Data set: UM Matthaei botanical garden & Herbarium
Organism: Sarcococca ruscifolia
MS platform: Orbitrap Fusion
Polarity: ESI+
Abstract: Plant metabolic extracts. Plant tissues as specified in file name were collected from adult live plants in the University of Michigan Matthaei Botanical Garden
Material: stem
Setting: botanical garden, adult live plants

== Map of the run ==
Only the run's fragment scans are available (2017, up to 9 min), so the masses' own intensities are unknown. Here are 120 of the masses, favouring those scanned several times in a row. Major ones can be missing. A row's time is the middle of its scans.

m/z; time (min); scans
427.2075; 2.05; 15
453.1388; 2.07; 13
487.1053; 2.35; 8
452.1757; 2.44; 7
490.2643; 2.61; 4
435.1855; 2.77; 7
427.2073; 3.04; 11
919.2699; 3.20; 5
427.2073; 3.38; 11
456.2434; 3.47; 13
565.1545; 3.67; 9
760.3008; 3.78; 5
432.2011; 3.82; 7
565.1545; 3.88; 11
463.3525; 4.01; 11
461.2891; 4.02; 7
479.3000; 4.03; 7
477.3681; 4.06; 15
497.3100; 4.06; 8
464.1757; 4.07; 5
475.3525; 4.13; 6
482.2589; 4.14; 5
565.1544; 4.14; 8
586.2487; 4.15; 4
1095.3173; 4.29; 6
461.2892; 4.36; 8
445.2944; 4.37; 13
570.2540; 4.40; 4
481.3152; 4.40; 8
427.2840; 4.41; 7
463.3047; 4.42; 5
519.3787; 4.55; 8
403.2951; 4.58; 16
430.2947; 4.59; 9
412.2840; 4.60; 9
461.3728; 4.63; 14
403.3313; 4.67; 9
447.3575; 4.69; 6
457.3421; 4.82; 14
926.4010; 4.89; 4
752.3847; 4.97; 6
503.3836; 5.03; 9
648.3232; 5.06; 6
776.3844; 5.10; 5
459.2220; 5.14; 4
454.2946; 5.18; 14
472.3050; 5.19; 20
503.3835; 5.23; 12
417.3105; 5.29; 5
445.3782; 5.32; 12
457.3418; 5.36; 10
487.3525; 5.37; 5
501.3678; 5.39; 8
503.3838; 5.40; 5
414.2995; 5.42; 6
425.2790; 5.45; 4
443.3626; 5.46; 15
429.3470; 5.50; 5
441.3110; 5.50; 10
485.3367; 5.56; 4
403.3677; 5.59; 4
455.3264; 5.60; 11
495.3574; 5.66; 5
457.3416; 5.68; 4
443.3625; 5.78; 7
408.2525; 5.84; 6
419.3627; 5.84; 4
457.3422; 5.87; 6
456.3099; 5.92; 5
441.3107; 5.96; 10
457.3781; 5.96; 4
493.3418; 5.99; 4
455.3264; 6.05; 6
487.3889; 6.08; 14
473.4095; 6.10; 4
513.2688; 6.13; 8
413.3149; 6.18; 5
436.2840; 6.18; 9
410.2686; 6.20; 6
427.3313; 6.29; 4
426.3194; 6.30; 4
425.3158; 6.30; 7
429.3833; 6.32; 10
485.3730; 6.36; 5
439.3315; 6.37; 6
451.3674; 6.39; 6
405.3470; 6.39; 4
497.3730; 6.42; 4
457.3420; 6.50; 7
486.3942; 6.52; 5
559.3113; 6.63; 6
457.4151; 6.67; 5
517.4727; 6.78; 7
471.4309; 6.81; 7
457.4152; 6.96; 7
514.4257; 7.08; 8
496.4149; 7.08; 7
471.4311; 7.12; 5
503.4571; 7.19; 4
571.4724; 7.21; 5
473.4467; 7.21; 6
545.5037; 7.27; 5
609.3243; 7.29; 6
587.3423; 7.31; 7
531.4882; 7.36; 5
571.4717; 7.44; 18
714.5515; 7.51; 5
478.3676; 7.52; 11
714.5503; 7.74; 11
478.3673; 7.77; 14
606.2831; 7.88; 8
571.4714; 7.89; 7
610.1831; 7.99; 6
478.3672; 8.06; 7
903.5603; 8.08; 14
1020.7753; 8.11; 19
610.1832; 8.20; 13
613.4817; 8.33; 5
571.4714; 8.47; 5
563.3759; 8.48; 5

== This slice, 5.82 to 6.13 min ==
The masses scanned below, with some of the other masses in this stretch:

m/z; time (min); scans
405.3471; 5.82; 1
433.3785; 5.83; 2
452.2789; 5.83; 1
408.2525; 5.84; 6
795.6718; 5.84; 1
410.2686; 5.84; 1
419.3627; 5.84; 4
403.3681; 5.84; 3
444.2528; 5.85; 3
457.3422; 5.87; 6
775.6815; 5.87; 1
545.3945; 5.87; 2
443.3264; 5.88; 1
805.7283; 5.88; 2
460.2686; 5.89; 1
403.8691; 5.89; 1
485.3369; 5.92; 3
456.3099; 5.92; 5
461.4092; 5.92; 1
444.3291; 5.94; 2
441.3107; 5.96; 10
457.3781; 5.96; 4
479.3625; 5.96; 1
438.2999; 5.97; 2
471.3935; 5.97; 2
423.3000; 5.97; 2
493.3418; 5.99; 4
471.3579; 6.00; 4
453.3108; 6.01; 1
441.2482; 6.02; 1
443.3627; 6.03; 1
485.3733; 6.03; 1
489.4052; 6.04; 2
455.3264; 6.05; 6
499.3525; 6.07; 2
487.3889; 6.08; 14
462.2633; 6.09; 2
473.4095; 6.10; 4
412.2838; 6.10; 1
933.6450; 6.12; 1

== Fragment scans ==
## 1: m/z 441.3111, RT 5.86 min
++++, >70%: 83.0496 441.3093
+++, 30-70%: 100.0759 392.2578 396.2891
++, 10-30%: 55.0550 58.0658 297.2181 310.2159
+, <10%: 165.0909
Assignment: Precursor loses CH3NO to 396.2891. Ion C27H41N2O3+, likely [M+H]+ of C27H40N2O3; structure open. Likely class: Steroids and steroid derivatives.

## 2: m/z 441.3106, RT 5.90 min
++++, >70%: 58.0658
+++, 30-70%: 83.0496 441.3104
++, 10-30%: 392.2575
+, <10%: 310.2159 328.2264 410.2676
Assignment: Ion C27H41N2O3+, likely [M+H]+ of C27H40N2O3; structure open. Likely class: Steroids and steroid derivatives.

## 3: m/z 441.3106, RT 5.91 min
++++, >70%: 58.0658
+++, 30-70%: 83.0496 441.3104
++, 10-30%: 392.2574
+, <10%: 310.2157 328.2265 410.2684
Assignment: Ion C27H41N2O3+, likely [M+H]+ of C27H40N2O3; structure open. Likely class: Steroids and steroid derivatives.

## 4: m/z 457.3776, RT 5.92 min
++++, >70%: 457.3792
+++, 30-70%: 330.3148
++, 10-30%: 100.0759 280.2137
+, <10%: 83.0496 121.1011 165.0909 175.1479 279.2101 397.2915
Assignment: Fragment formulas: 330.3148 C23H40N+, 175.1479 C13H19+, 165.0909 C10H13O2+, 121.1011 C9H13+, 100.0759 C5H10NO+, 83.0496 C5H7O+. Tentative composition C29H49N2O2+.

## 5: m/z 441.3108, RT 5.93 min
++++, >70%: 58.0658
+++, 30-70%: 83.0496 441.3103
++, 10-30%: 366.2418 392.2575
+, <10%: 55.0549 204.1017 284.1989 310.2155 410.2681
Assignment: Ion C27H41N2O3+, likely [M+H]+ of C27H40N2O3; structure open. Likely class: Steroids and steroid derivatives.

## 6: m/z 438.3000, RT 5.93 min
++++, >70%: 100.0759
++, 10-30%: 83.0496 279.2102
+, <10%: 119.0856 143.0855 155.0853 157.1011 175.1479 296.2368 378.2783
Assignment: Assigned ions: 279.2102 C21H27+, 100.0759 C5H10NO+, 83.0496 C5H7O+. Composition C28H40NO3+; not identified further. Likely class: Steroids and steroid derivatives.

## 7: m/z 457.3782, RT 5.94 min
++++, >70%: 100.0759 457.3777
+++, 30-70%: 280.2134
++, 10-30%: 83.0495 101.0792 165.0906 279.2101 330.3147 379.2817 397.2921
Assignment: Low-mass fragments fit 100.0759 C5H10NO+, 83.0495 C5H7O+. Formula: undetermined. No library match.

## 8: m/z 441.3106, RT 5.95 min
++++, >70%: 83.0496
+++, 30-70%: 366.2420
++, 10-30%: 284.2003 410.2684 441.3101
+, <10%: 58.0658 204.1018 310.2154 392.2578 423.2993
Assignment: Fragment formulas: 410.2684 C26H36NO3+, 366.2420 C24H32NO2+, 284.2003 C19H26NO+, 204.1018 C12H14NO2+, 83.0496 C5H7O+, 58.0658 C3H8N+. Ion C27H41N2O3+, likely [M+H]+ of C27H40N2O3; structure open. Likely class: Steroids and steroid derivatives.

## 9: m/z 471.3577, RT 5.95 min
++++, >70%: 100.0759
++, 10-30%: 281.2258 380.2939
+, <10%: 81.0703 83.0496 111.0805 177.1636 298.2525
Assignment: Precursor loses C3H9NO2 to 380.2939. Ion C29H47N2O3+, likely [M+H]+ of C29H46N2O3; structure open. Likely class: Steroids and steroid derivatives.

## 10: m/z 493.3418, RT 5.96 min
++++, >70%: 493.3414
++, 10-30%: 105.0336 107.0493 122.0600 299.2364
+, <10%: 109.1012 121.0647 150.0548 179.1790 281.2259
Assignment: Ion C31H45N2O3+, likely [M+H]+ of C31H44N2O3; structure open. Likely class: Steroids and steroid derivatives.

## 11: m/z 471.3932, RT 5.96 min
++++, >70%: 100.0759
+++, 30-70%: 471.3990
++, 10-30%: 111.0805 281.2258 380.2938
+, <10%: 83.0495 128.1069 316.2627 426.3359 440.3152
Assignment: Tentative composition C30H51N2O2+.

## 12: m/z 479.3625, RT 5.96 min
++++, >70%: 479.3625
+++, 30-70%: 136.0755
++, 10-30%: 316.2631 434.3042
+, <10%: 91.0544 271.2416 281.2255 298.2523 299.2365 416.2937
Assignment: Peaks explained: 434.3042 C29H40NO2+, 416.2937 C29H38NO+, 316.2631 C21H34NO+, 299.2365 C21H31O+, 271.2416 C20H31+, 136.0755 C8H10NO+. Ion C31H47N2O2+, likely [M+H]+ of C31H46N2O2; structure open. Likely class: Steroids and steroid derivatives.
Possible structures for C31H46N2O2 [M+H]+ (probability): CC(C1CCC2C3CCC4C(=O)C(NC(=O)Cc5ccccc5)CCC4(C)C3CCC21C)N(C)C (in silico) 0.11; not listed 0.89

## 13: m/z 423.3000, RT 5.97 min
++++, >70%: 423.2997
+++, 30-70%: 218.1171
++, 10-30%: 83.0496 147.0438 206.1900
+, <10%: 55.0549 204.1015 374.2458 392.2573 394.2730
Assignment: Appears at about the same time as scan 1, and the two masses fit one molecule, C27H40N2O3, as [M+H]+ there and [M+H-H2O]+ here. So this ion is probably C27H39N2O2+.

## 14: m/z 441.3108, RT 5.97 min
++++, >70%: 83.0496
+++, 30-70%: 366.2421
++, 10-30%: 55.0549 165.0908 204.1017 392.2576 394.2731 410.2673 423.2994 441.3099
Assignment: Fragment formulas: 366.2421 C24H32NO2+, 83.0496 C5H7O+. Ion C27H41N2O3+, likely [M+H]+ of C27H40N2O3; structure open.

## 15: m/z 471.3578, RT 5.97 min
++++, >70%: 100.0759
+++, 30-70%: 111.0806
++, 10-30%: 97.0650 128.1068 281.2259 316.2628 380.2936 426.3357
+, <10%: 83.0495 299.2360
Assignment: Precursor loses CH3NO to 426.3357. Fragment formulas: 281.2259 C21H29+, 111.0806 C7H11O+, 100.0759 C5H10NO+, 97.0650 C6H9O+. Tentative composition C29H47N2O3+. Likely class: Steroids and steroid derivatives.

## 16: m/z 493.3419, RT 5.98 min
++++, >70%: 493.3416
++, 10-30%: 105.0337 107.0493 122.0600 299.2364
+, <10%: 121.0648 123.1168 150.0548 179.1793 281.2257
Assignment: Ion C31H45N2O3+, likely [M+H]+ of C31H44N2O3; structure open. Likely class: Steroids and steroid derivatives.

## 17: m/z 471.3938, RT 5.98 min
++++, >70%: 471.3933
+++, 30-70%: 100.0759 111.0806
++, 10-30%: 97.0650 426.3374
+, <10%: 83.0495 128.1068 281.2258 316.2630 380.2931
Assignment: Precursor loses C2H7N to 426.3374. Tentative composition C30H51N2O2+.

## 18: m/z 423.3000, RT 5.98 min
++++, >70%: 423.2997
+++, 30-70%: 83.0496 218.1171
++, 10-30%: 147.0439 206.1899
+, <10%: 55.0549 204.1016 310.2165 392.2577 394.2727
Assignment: Comes out with scan 1, and the two masses fit one molecule, C27H40N2O3, as [M+H]+ there and [M+H-H2O]+ here. The ion is then C27H39N2O2+.

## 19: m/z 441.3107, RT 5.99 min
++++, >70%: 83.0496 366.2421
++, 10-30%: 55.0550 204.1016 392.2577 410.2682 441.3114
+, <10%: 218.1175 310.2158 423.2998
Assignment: Ion C27H41N2O3+, likely [M+H]+ of C27H40N2O3; structure open. Likely class: Steroids and steroid derivatives.

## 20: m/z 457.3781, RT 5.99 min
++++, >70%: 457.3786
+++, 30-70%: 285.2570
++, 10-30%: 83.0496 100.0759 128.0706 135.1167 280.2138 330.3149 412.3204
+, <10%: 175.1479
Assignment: Precursor loses C2H7N to 412.3204. Fragments: 412.3204 C27H42NO2+, 285.2570 C21H33+, 100.0759 C5H10NO+. Tentative composition C29H49N2O2+.

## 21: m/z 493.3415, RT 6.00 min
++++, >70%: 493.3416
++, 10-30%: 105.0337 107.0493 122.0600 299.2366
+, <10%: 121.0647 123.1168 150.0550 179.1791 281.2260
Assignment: Assigned product ions: 299.2366 C21H31O+, 122.0600 C7H8NO+, 107.0493 C7H7O+, 105.0337 C7H5O+. Ion C31H45N2O3+, likely [M+H]+ of C31H44N2O3; structure open.

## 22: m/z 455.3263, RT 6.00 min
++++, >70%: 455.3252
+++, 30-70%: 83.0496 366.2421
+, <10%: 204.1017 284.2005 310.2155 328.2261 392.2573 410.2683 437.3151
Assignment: Ion C28H43N2O3+, likely [M+H]+ of C28H42N2O3; structure open.

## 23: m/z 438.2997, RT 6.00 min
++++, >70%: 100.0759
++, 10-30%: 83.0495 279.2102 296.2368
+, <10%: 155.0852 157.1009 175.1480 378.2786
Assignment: Composition C28H40NO3+; not identified further. Likely class: Steroids and steroid derivatives.

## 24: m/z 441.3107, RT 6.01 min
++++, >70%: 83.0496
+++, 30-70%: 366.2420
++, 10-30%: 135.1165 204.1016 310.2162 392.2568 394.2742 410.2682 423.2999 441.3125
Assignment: Assigned product ions: 366.2420 C24H32NO2+, 83.0496 C5H7O+. Ion C27H41N2O3+, likely [M+H]+ of C27H40N2O3; structure open. Likely class: Steroids and steroid derivatives.

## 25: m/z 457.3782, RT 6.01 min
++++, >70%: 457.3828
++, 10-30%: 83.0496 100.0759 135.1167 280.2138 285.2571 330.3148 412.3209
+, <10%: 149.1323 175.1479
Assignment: Precursor loses C2H7N to 412.3209. Ranked ion formulas (unconfirmed): C29H49N2O2+ 0.72. Top candidate: [M+H]+ of C29H48N2O2. Under C29H49N2O2+: assigned product ions: 285.2571 C21H33+, 100.0759 C5H10NO+. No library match.

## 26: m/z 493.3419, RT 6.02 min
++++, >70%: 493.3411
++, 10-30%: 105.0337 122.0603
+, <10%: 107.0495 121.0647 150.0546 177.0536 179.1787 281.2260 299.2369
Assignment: Fragments: 299.2369 C21H31O+, 122.0603 C7H8NO+, 105.0337 C7H5O+. Ion C31H45N2O3+, likely [M+H]+ of C31H44N2O3; structure open. Likely class: Steroids and steroid derivatives.

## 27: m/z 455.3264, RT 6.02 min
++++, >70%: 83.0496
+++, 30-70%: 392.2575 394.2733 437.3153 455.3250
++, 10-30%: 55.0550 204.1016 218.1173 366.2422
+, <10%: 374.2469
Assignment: Precursor loses H2O to 437.3153. Ion C28H43N2O3+, likely [M+H]+ of C28H42N2O3; structure open. Likely class: Steroids and steroid derivatives.

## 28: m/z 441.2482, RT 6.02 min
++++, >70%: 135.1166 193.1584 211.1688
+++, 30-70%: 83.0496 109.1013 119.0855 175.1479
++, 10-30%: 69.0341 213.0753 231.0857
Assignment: Tentative composition C23H37O8+. Another ion of the same compound would help confirm this.

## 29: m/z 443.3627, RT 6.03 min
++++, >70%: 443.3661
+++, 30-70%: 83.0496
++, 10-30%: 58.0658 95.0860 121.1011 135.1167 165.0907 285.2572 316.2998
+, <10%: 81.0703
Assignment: Low-mass fragments fit 135.1167 C10H15+, 121.1011 C9H13+. Formula: undetermined. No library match.

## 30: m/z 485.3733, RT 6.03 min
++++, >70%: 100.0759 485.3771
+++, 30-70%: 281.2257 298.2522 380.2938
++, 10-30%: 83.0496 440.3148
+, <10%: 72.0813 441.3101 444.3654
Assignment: Low-mass fragments fit 100.0759 C5H10NO+, 83.0496 C5H7O+. Ranked ion formulas (unconfirmed): C30H49N2O3+ 0.79. Top candidate: [M+H]+ of C30H48N2O3. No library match.

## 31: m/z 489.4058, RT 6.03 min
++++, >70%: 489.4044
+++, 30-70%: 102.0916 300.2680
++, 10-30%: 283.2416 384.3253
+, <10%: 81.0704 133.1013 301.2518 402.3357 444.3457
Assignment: Tentative composition C30H53N2O3+.

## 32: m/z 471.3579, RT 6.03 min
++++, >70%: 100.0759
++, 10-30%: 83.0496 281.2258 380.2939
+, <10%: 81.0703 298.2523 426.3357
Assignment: Fragments: 281.2258 C21H29+, 100.0759 C5H10NO+. Ion C29H47N2O3+, likely [M+H]+ of C29H46N2O3; structure open. Likely class: Steroids and steroid derivatives.

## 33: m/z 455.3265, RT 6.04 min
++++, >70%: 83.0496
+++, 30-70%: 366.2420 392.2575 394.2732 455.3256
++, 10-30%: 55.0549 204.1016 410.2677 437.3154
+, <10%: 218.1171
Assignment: Ion C28H43N2O3+, likely [M+H]+ of C28H42N2O3; structure open. Likely class: Steroids and steroid derivatives.

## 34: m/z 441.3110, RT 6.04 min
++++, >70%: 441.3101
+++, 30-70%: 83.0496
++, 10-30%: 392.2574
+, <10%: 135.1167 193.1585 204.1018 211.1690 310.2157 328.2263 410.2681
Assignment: Ion C27H41N2O3+, likely [M+H]+ of C27H40N2O3; structure open. Likely class: Steroids and steroid derivatives.

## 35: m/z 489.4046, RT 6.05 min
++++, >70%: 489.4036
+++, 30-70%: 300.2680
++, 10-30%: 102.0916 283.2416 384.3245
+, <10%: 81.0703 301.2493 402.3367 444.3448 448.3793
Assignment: Assigned ions: 300.2680 C21H34N+, 102.0916 C5H12NO+. Tentative composition C30H53N2O3+.

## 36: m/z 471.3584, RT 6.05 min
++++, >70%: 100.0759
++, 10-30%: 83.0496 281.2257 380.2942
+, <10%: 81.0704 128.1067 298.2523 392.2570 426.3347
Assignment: Peaks explained: 380.2942 C26H38NO+, 281.2257 C21H29+, 100.0759 C5H10NO+, 83.0496 C5H7O+. Ion C29H47N2O3+, likely [M+H]+ of C29H46N2O3; structure open.

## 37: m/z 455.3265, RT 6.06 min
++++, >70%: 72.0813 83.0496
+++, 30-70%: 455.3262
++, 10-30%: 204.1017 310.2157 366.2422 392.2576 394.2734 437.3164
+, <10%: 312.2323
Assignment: Precursor loses H2O to 437.3164. Peaks explained: 83.0496 C5H7O+, 72.0813 C4H10N+. Ion C28H43N2O3+, likely [M+H]+ of C28H42N2O3; structure open. Likely class: Steroids and steroid derivatives.

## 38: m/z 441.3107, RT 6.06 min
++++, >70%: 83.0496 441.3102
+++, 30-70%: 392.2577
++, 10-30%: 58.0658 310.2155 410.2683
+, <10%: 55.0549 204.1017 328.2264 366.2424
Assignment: Ion C27H41N2O3+, likely [M+H]+ of C27H40N2O3; structure open. Likely class: Steroids and steroid derivatives.

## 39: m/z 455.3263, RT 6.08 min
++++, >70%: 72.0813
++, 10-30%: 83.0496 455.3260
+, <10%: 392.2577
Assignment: Ion C28H43N2O3+, likely [M+H]+ of C28H42N2O3; structure open.

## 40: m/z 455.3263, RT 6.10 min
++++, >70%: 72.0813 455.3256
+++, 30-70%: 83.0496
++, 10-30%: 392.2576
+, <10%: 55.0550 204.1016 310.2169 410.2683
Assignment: Ion C28H43N2O3+, likely [M+H]+ of C28H42N2O3; structure open. Likely class: Steroids and steroid derivatives.

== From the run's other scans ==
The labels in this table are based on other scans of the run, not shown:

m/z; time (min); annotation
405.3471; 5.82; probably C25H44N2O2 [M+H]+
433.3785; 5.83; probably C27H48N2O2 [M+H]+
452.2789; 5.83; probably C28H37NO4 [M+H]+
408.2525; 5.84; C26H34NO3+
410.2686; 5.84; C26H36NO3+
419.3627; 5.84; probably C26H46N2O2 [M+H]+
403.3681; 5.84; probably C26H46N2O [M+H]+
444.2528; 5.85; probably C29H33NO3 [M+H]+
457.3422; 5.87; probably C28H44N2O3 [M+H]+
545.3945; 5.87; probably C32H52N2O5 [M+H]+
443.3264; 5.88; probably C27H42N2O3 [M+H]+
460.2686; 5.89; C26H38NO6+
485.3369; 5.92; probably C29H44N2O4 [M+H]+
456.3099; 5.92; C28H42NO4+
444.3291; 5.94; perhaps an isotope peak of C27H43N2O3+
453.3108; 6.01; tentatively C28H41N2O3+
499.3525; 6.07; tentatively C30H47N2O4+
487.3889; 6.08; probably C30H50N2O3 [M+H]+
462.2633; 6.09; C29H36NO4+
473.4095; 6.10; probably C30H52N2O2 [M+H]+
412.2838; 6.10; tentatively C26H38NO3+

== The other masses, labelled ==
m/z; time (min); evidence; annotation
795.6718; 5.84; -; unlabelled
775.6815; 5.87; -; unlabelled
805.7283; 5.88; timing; probably [2M+H]+ of the molecule that gives 403.3681 (C26H46N2O)
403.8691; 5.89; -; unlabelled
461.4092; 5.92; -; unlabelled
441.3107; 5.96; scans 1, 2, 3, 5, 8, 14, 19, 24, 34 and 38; probably C27H40N2O3 [M+H]+
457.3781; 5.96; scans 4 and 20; tentatively C29H49N2O2+
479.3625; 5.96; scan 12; probably C31H46N2O2 [M+H]+
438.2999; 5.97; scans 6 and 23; C28H40NO3+
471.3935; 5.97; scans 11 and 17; tentatively C30H51N2O2+
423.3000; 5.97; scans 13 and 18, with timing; probably [M+H-H2O]+ of the molecule that gives 441.3107 (C27H40N2O3)
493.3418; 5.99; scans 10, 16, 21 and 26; probably C31H44N2O3 [M+H]+
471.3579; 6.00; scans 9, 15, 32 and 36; probably C29H46N2O3 [M+H]+
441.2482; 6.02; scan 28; tentatively C23H37O8+
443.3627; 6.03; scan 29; unlabelled
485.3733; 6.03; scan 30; unlabelled
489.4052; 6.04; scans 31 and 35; tentatively C30H53N2O3+
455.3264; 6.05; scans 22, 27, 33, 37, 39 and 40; probably C28H42N2O3 [M+H]+
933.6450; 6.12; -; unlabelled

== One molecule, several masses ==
- At 5.84 min, 2 masses probably come from one molecule, C26H46N2O: 403.3681 [M+H]+ and 805.7283 [2M+H]+.
- At 5.96 min, 2 masses probably come from one molecule, C27H40N2O3: 441.3107 [M+H]+ and 423.3000 [M+H-H2O]+.